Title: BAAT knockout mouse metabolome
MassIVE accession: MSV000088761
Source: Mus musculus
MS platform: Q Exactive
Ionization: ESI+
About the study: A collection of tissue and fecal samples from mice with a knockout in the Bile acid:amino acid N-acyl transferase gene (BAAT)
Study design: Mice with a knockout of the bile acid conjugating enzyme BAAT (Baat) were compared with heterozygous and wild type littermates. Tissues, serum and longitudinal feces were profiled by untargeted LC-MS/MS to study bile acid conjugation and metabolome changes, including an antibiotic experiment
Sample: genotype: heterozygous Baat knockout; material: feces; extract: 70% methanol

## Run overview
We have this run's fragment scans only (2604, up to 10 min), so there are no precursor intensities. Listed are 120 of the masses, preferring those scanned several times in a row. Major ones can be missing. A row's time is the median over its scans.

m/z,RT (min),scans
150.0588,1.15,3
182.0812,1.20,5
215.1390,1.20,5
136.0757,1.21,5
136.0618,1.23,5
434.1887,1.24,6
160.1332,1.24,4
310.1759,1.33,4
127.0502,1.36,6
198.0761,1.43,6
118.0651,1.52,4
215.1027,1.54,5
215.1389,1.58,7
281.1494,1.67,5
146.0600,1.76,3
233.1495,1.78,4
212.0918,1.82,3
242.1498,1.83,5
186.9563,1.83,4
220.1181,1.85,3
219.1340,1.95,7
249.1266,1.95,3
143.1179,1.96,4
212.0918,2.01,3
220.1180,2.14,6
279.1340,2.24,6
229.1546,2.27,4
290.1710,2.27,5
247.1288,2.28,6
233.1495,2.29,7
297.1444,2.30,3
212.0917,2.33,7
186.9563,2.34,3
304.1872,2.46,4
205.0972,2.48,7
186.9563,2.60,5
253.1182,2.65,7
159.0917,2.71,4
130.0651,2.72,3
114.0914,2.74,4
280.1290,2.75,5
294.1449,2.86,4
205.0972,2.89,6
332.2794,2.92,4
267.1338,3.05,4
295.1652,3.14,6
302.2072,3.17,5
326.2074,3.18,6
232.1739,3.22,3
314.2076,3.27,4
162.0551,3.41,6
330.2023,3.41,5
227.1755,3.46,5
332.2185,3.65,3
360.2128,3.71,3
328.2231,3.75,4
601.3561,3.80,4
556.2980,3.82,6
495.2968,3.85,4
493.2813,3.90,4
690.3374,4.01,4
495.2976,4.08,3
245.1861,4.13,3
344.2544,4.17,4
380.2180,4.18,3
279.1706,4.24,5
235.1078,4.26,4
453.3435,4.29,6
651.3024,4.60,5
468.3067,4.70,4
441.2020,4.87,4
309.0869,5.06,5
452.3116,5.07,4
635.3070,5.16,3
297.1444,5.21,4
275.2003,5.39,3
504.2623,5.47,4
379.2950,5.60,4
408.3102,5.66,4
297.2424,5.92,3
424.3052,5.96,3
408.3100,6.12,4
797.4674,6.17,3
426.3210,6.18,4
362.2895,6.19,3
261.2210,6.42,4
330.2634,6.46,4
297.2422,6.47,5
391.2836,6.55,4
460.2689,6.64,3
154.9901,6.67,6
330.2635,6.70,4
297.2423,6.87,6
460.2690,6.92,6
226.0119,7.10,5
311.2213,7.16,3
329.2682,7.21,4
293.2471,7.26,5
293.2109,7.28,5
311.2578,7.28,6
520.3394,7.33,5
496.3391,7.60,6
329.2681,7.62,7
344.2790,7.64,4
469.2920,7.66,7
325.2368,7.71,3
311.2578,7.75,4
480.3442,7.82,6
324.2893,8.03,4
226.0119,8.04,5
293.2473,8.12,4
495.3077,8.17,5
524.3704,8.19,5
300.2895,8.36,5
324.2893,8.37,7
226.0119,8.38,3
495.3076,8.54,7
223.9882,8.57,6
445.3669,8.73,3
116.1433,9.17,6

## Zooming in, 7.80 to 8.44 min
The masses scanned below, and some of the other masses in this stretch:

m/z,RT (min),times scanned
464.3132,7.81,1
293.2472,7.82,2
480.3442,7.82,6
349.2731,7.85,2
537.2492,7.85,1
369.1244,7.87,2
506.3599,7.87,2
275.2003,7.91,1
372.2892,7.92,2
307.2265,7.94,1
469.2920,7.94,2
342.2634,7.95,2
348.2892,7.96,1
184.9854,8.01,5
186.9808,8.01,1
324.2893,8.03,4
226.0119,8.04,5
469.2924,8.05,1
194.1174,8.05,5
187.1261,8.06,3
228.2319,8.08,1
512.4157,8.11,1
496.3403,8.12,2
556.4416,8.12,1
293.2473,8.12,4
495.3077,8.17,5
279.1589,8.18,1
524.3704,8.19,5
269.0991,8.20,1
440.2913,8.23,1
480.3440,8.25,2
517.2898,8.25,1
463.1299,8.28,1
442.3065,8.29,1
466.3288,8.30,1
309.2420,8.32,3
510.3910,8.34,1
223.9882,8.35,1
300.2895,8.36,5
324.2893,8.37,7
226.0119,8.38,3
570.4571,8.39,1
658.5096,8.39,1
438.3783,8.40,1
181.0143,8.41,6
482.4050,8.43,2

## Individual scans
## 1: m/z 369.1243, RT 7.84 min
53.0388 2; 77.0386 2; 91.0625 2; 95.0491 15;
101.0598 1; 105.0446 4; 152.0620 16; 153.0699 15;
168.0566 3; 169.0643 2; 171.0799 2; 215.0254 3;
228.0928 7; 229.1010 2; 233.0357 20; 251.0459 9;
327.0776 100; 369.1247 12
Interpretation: Tentatively diphenyl (4-propan-2-ylphenyl) phosphate, CC(C)c1ccc(OP(=O)(Oc2ccccc2)Oc2ccccc2)cc1 or a related isomer (C21H21O4P, [M+H]+). Estimated probability 0.51.
Peaks: m/z 369.1247 precursor; m/z 327.0776 C18H16O4P+ (C3H6 lost); m/z 251.0459 C12H12O4P+; m/z 233.0357 C12H10O3P+; m/z 153.0699 C12H9+; m/z 152.0620 C12H8+•; m/z 95.0491 C6H7O+

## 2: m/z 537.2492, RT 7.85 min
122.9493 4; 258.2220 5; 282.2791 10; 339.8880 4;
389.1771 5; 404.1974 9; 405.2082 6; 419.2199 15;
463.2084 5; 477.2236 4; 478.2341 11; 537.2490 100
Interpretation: C32H33N4O4+; most likely C32H32N4O4 as [M+H]+. No structure assigned. This scan alone may not settle the call. Estimated probability 0.85.
Structure candidates for C32H32N4O4 [M+H]+, most likely first: CCC1=C(C)C2=CC3=NC(=CC4=NC(=CC5=NC(=CC1=N2)C(C)=C5)C(C)=C4CCC(=O)O)C(CCC(=O)O)=C3C: 0.11; C=Cc1c(C)c2cc3nc(cc4[nH]c(cc5nc(cc1[nH]2)C(C)=C5CC)c(C)c4C(=O)O)C(CCC(=O)O)=C3C: 0.07; CCC1=C(C)C2=CC3=NC(=CC4=NC(=CC5=NC(=CC1=N2)C(C)=C5C(=O)O)C(C)=C4CC)C(CCC(=O)O)=C3C: 0.03; something else: 0.79
Peaks: m/z 537.2490 precursor; m/z 478.2341 C30H30N4O2+•; m/z 404.1974 C24H26N3O3+

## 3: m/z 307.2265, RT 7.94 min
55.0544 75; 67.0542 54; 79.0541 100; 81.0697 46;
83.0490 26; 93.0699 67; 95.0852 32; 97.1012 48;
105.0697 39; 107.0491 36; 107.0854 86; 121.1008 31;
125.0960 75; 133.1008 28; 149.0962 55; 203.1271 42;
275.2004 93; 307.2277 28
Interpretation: Tentatively the lipid FA 18:4;O methyl ester (C19H30O3, [M+H]+). Estimated probability 0.51.
Peaks: m/z 307.2277 precursor; m/z 275.2004 C18H27O2+ (CH4O lost); m/z 149.0962 C10H13O+; m/z 133.1008 C10H13+; m/z 125.0960 C8H13O+; m/z 121.1008 C9H13+; m/z 107.0854 C8H11+; m/z 107.0491 C7H7O+; m/z 105.0697 C8H9+; m/z 97.1012 C7H13+; m/z 95.0852 C7H11+; m/z 93.0699 C7H9+; m/z 83.0490 C5H7O+; m/z 81.0697 C6H9+; m/z 79.0541 C6H7+; m/z 67.0542 C5H7+; m/z 55.0544 C4H7+

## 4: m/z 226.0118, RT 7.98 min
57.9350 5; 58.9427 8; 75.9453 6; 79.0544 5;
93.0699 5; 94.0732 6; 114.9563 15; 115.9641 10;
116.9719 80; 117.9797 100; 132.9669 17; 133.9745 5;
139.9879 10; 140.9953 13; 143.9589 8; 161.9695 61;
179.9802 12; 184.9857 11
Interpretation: Likely inorganic or metal-containing ion. Estimated probability 0.80.

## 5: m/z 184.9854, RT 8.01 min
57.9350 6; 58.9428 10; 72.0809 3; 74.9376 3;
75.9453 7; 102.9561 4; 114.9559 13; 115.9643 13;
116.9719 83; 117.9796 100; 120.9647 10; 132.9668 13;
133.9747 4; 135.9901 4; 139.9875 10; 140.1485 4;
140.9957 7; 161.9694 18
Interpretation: Likely inorganic or metal-containing ion. Estimated probability 0.80.

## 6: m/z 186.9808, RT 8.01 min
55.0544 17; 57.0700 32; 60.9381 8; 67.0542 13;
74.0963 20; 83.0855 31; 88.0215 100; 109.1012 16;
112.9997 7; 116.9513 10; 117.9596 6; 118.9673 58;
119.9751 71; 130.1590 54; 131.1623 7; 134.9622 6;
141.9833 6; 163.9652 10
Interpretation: Likely inorganic or metal-containing ion. Estimated probability 0.80.

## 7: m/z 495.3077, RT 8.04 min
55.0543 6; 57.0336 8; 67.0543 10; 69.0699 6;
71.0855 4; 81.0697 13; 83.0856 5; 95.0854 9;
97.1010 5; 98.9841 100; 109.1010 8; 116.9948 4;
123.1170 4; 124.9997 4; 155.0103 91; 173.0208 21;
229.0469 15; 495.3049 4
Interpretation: C24H48O8P+; most likely C24H47O8P as [M+H]+. No structure assigned. Estimated probability 0.99. Likely class: Glycerophospholipids.
Peaks: m/z 495.3049 precursor; m/z 229.0469 C6H14O7P+; m/z 173.0208 C3H10O6P+; m/z 155.0103 C3H8O5P+; m/z 123.1170 C9H15+; m/z 109.1010 C8H13+; m/z 98.9841 H4O4P+; m/z 97.1010 C7H13+; m/z 95.0854 C7H11+; m/z 83.0856 C6H11+; m/z 81.0697 C6H9+; m/z 69.0699 C5H9+; m/z 67.0543 C5H7+; m/z 57.0336 C3H5O+; m/z 55.0543 C4H7+

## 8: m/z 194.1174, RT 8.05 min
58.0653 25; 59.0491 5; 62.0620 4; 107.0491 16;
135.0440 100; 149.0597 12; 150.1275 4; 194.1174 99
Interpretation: [M]+ of C11H16NO2; best candidate, uncertain: (4-carboxyphenyl)methyl-trimethylazanium, C[N+](C)(C)Cc1ccc(C(=O)O)cc1. Estimated probability 0.57.
Structure candidates for C11H16NO2 [M]+, most likely first: (4-carboxyphenyl)methyl-trimethylazanium, C[N+](C)(C)Cc1ccc(C(=O)O)cc1: 0.57; (3-carboxyphenyl)methyl-trimethylazanium, C[N+](C)(C)Cc1cccc(C(=O)O)c1: 0.06; something else: 0.37
Peaks: m/z 194.1174 precursor; m/z 149.0597 C9H9O2+ (C2H7N lost); m/z 135.0440 C8H7O2+ (C3H9N lost); m/z 107.0491 C7H7O+ (C4H9NO lost); m/z 59.0491 C3H7O+; m/z 58.0653 C3H8N+

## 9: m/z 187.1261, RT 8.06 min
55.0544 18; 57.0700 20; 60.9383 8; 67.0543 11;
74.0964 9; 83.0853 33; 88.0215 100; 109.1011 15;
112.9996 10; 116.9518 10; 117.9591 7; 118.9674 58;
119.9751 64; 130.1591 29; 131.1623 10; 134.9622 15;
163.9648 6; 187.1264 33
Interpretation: [M+H]+ of C9H18N2S; best candidate, uncertain: 3-cyclohexyl-1,1-dimethylthiourea, CN(C)C(=S)NC1CCCCC1. This scan alone may not settle the call. Estimated probability 0.69.
Structure candidates for C9H18N2S [M+H]+, most likely first: 3-cyclohexyl-1,1-dimethylthiourea, CN(C)C(=S)NC1CCCCC1: 0.69; something else: 0.31
Peaks: m/z 187.1264 precursor; m/z 109.1011 C8H13+ (CH6N2S lost); m/z 88.0215 C3H6NS+ (C6H13N lost); m/z 83.0853 C6H11+; m/z 74.0964 C4H12N+; m/z 67.0543 C5H7+; m/z 57.0700 C4H9+; m/z 55.0544 C4H7+

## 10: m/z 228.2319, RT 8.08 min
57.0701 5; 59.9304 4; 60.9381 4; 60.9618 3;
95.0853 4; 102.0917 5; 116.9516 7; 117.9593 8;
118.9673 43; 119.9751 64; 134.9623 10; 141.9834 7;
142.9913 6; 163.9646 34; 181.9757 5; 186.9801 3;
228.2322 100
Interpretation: Likely inorganic or metal-containing ion. Estimated probability 0.80.

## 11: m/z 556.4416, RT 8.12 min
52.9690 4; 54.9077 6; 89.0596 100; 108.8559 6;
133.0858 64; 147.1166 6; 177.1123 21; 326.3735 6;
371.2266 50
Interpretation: [M+NH4]+ of C28H58O9; probably Octaethylene glycol monododecyl ether, CCCCCCCCCCCCOCCOCCOCCOCCOCCOCCOCCOCCO or a near isomer. Estimated probability 0.74. Likely class: Organooxygen compounds.
Peaks: m/z 371.2266 C16H35O9+; m/z 177.1123 C8H17O4+; m/z 147.1166 C11H15+; m/z 133.0858 C6H13O3+; m/z 89.0596 C4H9O2+

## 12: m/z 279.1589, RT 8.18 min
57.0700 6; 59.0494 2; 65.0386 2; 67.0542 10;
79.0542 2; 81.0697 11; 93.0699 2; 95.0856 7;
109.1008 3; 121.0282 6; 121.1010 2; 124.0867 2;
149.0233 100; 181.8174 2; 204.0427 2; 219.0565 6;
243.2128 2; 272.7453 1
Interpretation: Tentatively Dibutyl phthalate, CCCCOC(=O)c1ccccc1C(=O)OCCCC or a related isomer (C16H22O4, [M+H]+). Estimated probability 0.65. Likely class: Benzene and substituted derivatives.
Peaks: m/z 149.0233 C8H5O3+; m/z 121.0282 C7H5O2+; m/z 95.0856 C7H11+; m/z 81.0697 C6H9+; m/z 67.0542 C5H7+; m/z 57.0700 C4H9+

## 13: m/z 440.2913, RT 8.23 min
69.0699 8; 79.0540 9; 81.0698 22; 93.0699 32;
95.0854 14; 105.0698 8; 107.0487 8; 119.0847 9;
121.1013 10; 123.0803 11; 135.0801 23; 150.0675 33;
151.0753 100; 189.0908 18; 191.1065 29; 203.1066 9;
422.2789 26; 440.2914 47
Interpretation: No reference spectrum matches. Candidate ion formulas, none certain: C24H43NO4P+ 0.53; C26H38N3O3+ 0.46. The first would be C24H42NO4P as [M+H]+. Under C24H43NO4P+: assigned ions: 135.0801 C9H11O+, 123.0803 C8H11O+, 121.1013 C9H13+, 119.0847 C9H11+, 107.0487 C7H7O+, 105.0698 C8H9+, 95.0854 C7H11+, 93.0699 C7H9+, 81.0698 C6H9+, 79.0540 C6H7+, 69.0699 C5H9+.

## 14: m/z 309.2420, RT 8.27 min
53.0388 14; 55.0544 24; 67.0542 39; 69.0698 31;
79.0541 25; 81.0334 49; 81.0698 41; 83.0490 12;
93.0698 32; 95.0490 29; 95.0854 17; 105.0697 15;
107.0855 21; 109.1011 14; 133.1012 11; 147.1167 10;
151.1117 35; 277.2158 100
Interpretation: Tentatively the lipid FA 18:3;O methyl ester (C19H32O3, [M+H]+). Estimated probability 0.63.
Peaks: m/z 277.2158 C18H29O2+ (CH4O lost); m/z 151.1117 C10H15O+; m/z 147.1167 C11H15+; m/z 133.1012 C10H13+; m/z 109.1011 C8H13+; m/z 107.0855 C8H11+; m/z 105.0697 C8H9+; m/z 95.0854 C7H11+; m/z 95.0490 C6H7O+; m/z 93.0698 C7H9+; m/z 83.0490 C5H7O+; m/z 81.0698 C6H9+; m/z 81.0334 C5H5O+; m/z 79.0541 C6H7+; m/z 69.0698 C5H9+; m/z 67.0542 C5H7+; m/z 55.0544 C4H7+; m/z 53.0388 C4H5+

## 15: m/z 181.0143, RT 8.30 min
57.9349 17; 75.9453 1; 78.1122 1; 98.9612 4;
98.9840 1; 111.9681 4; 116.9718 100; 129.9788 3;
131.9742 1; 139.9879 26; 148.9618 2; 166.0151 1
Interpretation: Likely inorganic or metal-containing ion. Estimated probability 0.80.

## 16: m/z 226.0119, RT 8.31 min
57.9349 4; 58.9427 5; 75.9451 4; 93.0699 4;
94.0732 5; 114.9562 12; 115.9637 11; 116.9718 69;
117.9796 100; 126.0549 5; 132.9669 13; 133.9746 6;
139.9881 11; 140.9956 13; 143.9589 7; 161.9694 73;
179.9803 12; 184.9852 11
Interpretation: Likely inorganic or metal-containing ion. Estimated probability 0.80.

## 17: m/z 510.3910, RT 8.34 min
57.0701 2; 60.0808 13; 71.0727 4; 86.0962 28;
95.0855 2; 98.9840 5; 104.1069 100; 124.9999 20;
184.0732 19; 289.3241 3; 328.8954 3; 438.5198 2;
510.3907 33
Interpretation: C26H57NO6P+; most likely C26H56NO6P as [M+H]+. No structure assigned. Estimated probability 0.91. Likely class: Glycerophospholipids.
Peaks: m/z 510.3907 precursor; m/z 184.0732 C5H15NO4P+; m/z 124.9999 C2H6O4P+; m/z 104.1069 C5H14NO+; m/z 98.9840 H4O4P+; m/z 86.0962 C5H12N+; m/z 60.0808 C3H10N+

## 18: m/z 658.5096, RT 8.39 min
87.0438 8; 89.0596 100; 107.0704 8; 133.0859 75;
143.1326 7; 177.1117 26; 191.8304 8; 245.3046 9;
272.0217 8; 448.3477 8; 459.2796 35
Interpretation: C33H72NO11+; most likely C33H68O11 as [M+NH4]+. No structure assigned. Estimated probability 0.77. Likely class: Organooxygen compounds.
Structure candidates for C33H68O11 [M+NH4]+, most likely first: C13-Alcohol-10-ethoxylate, CCCCCCCCCCCCCOCCOCCOCCOCCOCCOCCOCCOCCOCCOCCO: 0.23; CCCCCCCCCCCC(C)OCCOCCOCCOCCOCCOCCOCCOCCOCCOCCO: 0.20; CC(C)CCCCCCCCCCOCCOCCOCCOCCOCCOCCOCCOCCOCCOCCO: 0.05; something else: 0.52
Peaks: m/z 459.2796 C20H43O11+; m/z 177.1117 C8H17O4+; m/z 133.0859 C6H13O3+; m/z 107.0704 C4H11O3+; m/z 89.0596 C4H9O2+; m/z 87.0438 C4H7O2+

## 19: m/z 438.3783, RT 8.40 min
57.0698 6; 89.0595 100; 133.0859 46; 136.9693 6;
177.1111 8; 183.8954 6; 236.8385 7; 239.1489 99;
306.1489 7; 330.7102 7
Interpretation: C23H52NO6+; most likely C23H48O6 as [M+NH4]+. No structure assigned. Estimated probability 0.88. Likely class: Organooxygen compounds.
Structure candidates for C23H48O6 [M+NH4]+, most likely first: 2-[2-[2-[2-(2-tridecoxyethoxy)ethoxy]ethoxy]ethoxy]ethanol, CCCCCCCCCCCCCOCCOCCOCCOCCOCCO: 0.13; CCCCCCCCCCCC(C)OCCOCCOCCOCCOCCO (in silico): 0.08; CCCCCCCC(CCCCC)OCCOCCOCCOCCOCCO: 0.03; something else: 0.76
Peaks: m/z 239.1489 C10H23O6+; m/z 57.0698 C4H9+

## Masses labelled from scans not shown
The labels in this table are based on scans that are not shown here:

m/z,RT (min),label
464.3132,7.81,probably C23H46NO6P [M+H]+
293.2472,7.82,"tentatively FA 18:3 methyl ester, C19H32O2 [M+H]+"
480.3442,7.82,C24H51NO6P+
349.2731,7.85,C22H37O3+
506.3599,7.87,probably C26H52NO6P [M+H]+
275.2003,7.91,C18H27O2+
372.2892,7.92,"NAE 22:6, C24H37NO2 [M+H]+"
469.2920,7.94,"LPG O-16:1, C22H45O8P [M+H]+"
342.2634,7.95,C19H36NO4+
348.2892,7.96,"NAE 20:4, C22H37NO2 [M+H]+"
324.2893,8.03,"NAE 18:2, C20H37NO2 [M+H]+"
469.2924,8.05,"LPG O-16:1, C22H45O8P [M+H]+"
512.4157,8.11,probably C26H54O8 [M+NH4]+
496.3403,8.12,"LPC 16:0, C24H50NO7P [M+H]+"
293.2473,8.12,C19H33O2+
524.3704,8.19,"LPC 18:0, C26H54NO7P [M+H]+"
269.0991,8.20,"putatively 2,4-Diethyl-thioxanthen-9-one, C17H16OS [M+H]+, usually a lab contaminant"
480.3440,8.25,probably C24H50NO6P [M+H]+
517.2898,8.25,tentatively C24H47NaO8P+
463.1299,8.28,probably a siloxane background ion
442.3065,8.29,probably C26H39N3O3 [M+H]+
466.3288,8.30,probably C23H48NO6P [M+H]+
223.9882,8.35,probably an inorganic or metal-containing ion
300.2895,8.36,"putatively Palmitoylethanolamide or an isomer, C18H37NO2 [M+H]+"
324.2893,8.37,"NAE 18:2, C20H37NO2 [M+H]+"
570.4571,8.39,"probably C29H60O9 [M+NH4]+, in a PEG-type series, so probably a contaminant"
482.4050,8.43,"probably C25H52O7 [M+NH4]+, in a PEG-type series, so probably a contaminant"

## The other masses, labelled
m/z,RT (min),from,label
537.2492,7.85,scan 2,probably C32H32N4O4 [M+H]+
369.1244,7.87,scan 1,"tentatively diphenyl (4-propan-2-ylphenyl) phosphate or an isomer, C21H21O4P [M+H]+, usually a lab contaminant"
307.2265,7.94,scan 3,"tentatively FA 18:4;O methyl ester, C19H30O3 [M+H]+"
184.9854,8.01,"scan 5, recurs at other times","probably an inorganic or metal-containing ion (perhaps background, or a peak's tail)"
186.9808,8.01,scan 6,probably an inorganic or metal-containing ion
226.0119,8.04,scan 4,probably an inorganic or metal-containing ion
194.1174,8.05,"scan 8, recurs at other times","tentatively (4-carboxyphenyl)methyl-trimethylazanium, C11H16NO2 [M]+, usually a lab contaminant (perhaps background, or a peak's tail)"
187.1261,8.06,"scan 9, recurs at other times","tentatively 3-cyclohexyl-1,1-dimethylthiourea, C9H18N2S [M+H]+ (perhaps background, or a peak's tail)"
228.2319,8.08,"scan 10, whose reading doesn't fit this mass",no label
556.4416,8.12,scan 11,"likely Octaethylene glycol monododecyl ether or an isomer, C28H58O9 [M+NH4]+, usually a lab contaminant"
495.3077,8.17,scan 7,probably C24H47O8P [M+H]+
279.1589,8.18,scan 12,"tentatively Dibutyl phthalate or an isomer, C16H22O4 [M+H]+, usually a lab contaminant"
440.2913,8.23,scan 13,no label
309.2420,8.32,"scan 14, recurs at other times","tentatively FA 18:3;O methyl ester, C19H32O3 [M+H]+ (perhaps background, or a peak's tail)"
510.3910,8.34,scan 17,probably C26H56NO6P [M+H]+
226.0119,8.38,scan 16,probably an inorganic or metal-containing ion
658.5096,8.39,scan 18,probably C33H68O11 [M+NH4]+
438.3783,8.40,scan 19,"probably C23H48O6 [M+NH4]+, in a PEG-type series, so probably a contaminant"
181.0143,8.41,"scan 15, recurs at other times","probably an inorganic or metal-containing ion (perhaps background, or a peak's tail)"